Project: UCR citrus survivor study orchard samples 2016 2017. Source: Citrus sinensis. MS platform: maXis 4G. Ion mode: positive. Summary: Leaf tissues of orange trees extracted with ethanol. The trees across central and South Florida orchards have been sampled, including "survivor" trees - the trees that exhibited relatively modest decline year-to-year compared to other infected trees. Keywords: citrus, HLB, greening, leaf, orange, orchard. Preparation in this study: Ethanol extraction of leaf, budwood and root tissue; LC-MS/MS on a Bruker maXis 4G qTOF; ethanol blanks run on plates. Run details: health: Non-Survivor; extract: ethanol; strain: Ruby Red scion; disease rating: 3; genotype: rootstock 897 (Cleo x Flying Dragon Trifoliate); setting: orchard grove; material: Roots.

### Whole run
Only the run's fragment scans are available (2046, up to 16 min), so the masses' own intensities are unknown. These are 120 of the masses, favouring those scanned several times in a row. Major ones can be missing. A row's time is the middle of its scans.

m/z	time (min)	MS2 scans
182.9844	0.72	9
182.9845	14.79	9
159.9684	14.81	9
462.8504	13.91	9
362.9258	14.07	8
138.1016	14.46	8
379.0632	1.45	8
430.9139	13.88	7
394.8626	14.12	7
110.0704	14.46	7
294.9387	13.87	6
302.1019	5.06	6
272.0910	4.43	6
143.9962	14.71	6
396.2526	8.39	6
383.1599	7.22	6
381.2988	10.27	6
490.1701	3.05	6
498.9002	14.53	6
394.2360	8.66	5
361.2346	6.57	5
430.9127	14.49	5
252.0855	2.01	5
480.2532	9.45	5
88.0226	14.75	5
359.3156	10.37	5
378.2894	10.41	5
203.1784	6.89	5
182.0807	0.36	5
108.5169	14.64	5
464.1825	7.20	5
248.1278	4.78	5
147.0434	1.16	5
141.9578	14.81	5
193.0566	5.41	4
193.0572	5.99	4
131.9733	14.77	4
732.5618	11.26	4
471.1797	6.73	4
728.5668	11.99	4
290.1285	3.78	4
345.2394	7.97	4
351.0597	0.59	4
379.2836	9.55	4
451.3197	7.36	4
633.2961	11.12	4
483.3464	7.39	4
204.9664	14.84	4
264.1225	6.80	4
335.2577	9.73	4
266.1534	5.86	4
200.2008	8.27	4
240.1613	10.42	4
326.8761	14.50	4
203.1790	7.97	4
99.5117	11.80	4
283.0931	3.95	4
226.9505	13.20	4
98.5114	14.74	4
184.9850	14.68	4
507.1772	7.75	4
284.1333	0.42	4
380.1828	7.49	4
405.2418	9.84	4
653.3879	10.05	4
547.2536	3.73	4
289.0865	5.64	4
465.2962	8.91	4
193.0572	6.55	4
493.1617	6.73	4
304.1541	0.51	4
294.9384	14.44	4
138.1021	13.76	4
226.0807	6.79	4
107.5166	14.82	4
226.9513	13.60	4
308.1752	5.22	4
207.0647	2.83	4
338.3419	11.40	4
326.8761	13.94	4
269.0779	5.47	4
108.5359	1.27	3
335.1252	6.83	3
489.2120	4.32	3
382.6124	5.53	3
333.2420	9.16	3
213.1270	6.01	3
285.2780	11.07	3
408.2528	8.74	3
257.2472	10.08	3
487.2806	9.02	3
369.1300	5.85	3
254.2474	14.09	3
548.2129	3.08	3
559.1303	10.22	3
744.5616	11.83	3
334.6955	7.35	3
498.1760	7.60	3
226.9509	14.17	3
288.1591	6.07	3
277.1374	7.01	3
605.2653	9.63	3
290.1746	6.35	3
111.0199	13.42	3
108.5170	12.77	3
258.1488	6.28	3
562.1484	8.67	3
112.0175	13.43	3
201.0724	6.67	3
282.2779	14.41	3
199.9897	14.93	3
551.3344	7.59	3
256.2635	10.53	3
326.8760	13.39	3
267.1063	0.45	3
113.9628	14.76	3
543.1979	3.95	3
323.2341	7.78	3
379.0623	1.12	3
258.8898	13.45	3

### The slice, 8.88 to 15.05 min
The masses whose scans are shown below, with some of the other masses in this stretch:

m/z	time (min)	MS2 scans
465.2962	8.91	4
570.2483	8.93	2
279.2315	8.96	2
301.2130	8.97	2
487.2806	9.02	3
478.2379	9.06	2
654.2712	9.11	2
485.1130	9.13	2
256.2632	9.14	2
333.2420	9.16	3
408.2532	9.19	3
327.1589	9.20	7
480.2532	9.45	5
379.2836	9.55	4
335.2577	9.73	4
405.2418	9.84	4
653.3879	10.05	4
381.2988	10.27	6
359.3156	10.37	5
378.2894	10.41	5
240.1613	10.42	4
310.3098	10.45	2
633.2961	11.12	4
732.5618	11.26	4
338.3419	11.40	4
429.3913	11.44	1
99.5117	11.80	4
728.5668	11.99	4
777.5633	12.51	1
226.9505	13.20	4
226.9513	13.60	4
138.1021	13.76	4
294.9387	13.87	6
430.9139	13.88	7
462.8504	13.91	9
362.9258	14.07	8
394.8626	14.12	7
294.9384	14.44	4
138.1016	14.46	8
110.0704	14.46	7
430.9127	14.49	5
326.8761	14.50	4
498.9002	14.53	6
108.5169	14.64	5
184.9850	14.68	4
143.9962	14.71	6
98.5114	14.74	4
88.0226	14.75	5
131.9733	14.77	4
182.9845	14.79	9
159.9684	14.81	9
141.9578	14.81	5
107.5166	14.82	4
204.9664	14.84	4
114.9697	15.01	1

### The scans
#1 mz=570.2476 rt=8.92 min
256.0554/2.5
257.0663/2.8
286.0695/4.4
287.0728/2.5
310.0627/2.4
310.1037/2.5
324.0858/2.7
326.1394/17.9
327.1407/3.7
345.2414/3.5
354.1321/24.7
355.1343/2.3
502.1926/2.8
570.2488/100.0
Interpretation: Ranked ion formulas (unconfirmed): C34H36NO7+, score 0.17. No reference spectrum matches.

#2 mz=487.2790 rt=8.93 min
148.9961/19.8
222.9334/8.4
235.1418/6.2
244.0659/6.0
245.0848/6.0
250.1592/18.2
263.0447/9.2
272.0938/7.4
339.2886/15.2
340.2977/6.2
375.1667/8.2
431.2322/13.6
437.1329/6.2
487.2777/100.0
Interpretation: Composition C23H45NaO7P+; not identified further. This ion alone may not settle the call.

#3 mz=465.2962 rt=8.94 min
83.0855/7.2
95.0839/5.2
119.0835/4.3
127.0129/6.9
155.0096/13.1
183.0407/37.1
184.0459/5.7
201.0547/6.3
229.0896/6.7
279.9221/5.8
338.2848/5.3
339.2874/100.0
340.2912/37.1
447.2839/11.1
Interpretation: Neutral losses: H2O to 447.2839. C23H46O7P+; most likely C23H45O7P as [M+H]+. No structure assigned. A better scan would help confirm this.
Possible structures for C23H45O7P [M+H]+ (probability): CCCCCCCCC=CCCCCCCCC(=O)OCC(O)COP(=O)(OC)OC: 0.23 | CCCCCCCCC=CCCCCCCCC(=O)OCC(O)COP(=O)(O)OCC: 0.21 | CCCCCCCCCCCCCCCC=CC(=O)OCC(O)COP(=O)(O)OCC: 0.05 | other: 0.51

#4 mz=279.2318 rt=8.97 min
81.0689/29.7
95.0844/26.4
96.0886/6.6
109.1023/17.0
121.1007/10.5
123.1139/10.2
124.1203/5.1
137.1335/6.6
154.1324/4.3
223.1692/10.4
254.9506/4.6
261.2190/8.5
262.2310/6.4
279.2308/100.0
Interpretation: Neutral losses: H2O to 261.2190, C4H8 to 223.1692. Assigned ions: 261.2190 C18H29O+, 223.1692 C14H23O2+, 121.1007 C9H13+, 95.0844 C7H11+, 81.0689 C6H9+. Composition C18H31O2+; not identified further.

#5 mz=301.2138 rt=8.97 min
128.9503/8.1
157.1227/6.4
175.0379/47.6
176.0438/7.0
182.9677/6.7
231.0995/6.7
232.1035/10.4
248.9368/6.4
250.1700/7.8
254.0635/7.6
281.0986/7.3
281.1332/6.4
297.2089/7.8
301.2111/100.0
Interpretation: Composition C18H30NaO2+; not identified further. This ion alone may not settle the call.

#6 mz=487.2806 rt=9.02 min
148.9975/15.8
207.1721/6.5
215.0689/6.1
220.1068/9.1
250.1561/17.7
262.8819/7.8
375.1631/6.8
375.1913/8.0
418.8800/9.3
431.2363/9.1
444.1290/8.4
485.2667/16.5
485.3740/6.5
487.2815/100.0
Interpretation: Ion formula probably C23H45NaO7P+. This ion alone may not settle the call.

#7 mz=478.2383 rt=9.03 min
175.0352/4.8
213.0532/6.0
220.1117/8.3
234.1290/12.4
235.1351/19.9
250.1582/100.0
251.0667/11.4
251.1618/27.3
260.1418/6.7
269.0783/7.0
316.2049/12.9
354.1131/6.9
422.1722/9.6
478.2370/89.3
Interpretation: Reads as siloxane background ion. A better scan would help confirm this.

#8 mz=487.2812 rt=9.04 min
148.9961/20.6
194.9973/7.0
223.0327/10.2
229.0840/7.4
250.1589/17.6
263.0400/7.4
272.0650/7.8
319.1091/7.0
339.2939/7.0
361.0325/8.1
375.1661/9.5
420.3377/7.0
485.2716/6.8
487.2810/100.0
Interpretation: Ion formula probably C23H45NaO7P+. This ion alone may not settle the call.

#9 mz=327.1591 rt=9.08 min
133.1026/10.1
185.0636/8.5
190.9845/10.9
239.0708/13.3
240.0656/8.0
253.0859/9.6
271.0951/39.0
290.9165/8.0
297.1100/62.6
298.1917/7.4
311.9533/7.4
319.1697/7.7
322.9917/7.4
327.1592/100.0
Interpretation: Neutral losses: C4H8 to 271.0951. Assigned ions: 297.1100 C18H17O4+, 271.0951 C16H15O4+. Ion formula probably C20H23O4+.

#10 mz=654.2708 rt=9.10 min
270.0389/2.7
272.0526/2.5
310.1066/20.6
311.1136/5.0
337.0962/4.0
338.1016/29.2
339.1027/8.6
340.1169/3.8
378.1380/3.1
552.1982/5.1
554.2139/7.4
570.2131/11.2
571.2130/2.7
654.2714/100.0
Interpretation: Ranked ion formulas (unconfirmed): C26H44N3O16+, score 0.15. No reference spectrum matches.

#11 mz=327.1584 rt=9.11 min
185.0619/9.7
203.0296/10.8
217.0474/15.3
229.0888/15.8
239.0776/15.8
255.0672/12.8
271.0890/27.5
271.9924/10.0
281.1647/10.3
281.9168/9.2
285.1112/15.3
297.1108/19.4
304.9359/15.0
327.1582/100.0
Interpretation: Neutral losses: C3H6 to 285.1112. C20H23O4+; most likely C20H22O4 as [M+H]+. No structure assigned.

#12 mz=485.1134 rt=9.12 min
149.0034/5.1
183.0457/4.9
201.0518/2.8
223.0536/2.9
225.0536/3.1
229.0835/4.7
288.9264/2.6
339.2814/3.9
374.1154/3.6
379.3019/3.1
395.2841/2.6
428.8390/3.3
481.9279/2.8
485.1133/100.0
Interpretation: Ion formula probably C23H21F3N2NaO3S+. This ion alone may not settle the call.

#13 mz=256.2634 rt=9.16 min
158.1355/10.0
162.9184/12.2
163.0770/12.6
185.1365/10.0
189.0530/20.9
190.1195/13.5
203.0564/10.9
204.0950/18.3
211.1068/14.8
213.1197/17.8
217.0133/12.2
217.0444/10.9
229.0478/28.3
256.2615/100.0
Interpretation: Ion formula probably C16H34NO+. Some main peaks are unassigned, so the spectrum may be mixed.

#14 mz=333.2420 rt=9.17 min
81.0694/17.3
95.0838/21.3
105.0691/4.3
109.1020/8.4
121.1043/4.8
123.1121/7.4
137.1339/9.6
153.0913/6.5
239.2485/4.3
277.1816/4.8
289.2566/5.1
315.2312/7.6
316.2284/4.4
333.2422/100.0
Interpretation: Neutral losses: H2O to 315.2312. Fragments: 315.2312 C21H31O2+, 109.1020 C8H13+, 95.0838 C7H11+, 81.0694 C6H9+. Composition C21H33O3+; not identified further.

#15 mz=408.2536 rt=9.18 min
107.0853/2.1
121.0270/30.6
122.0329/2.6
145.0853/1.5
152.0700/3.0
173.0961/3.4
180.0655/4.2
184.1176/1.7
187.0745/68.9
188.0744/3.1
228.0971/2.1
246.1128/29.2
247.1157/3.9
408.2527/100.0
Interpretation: Ion formula probably C26H34NO3+. A better scan would help confirm this.

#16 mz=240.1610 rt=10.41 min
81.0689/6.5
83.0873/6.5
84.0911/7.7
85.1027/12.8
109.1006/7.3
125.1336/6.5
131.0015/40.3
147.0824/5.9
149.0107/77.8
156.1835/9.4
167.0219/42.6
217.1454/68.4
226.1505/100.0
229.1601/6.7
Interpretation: No formula scored well. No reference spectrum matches.

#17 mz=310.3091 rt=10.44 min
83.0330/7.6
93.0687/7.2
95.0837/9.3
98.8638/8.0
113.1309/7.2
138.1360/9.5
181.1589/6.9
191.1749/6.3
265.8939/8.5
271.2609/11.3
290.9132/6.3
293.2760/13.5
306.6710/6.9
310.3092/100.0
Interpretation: Composition C20H40NO+; not identified further. A better scan would help confirm this.

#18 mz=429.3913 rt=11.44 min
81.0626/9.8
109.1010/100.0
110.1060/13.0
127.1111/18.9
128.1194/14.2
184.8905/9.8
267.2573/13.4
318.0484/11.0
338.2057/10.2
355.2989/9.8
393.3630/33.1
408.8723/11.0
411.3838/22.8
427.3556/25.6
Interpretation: Ion formula probably C26H53O4+. A better scan would help confirm this.

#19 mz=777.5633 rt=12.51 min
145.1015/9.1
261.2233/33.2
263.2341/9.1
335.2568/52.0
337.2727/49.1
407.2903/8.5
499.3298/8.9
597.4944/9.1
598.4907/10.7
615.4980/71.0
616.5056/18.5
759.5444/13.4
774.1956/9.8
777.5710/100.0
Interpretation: Neutral losses: C6H12O6 to 597.4944. Fragments with one fitting formula: 145.1015 C11H13+. No formula scored well. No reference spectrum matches.

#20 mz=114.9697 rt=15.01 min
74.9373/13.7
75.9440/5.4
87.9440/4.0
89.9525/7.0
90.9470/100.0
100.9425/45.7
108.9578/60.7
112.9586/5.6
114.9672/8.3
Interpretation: Reads as inorganic or metal-containing ion.

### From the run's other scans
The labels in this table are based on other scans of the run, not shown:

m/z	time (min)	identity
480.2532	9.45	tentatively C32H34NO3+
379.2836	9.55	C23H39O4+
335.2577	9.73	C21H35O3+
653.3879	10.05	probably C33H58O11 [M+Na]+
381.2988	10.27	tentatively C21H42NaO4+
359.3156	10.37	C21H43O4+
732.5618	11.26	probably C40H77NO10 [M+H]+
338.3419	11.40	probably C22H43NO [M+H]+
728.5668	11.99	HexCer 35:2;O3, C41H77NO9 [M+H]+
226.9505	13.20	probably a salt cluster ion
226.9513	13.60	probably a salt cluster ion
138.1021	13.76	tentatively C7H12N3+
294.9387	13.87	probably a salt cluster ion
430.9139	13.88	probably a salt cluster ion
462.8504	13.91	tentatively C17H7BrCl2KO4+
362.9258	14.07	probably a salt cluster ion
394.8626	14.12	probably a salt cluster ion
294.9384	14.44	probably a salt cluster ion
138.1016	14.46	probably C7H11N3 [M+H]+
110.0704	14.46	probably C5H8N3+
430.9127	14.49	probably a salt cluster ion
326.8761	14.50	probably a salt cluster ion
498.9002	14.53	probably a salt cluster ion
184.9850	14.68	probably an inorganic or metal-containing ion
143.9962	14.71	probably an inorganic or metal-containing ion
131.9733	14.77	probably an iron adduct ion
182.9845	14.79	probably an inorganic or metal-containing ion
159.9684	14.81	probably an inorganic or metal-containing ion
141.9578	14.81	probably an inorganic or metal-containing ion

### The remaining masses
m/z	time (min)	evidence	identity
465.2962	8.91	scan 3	probably C23H45O7P [M+H]+
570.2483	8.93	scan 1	unknown
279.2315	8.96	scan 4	probably C18H31O2+
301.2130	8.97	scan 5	probably C18H30NaO2+
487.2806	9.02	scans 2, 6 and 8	probably C23H45NaO7P+
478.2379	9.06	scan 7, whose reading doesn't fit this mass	unknown
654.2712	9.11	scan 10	unknown
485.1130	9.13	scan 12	tentatively C23H21F3N2NaO3S+
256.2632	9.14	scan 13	tentatively C16H34NO+ (the spectrum may be mixed)
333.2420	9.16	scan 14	probably C21H33O3+
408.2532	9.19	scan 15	tentatively C26H34NO3+
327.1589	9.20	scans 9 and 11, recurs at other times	probably C20H22O4 [M+H]+ (perhaps background, or a peak's tail)
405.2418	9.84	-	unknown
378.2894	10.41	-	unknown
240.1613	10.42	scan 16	unknown
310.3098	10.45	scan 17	probably C20H40NO+
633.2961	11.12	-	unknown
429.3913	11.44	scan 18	tentatively C26H53O4+
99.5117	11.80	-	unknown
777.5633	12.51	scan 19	unknown
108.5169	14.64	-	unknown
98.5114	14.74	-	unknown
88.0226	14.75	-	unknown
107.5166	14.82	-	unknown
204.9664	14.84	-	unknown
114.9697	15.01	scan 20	probably an inorganic or metal-containing ion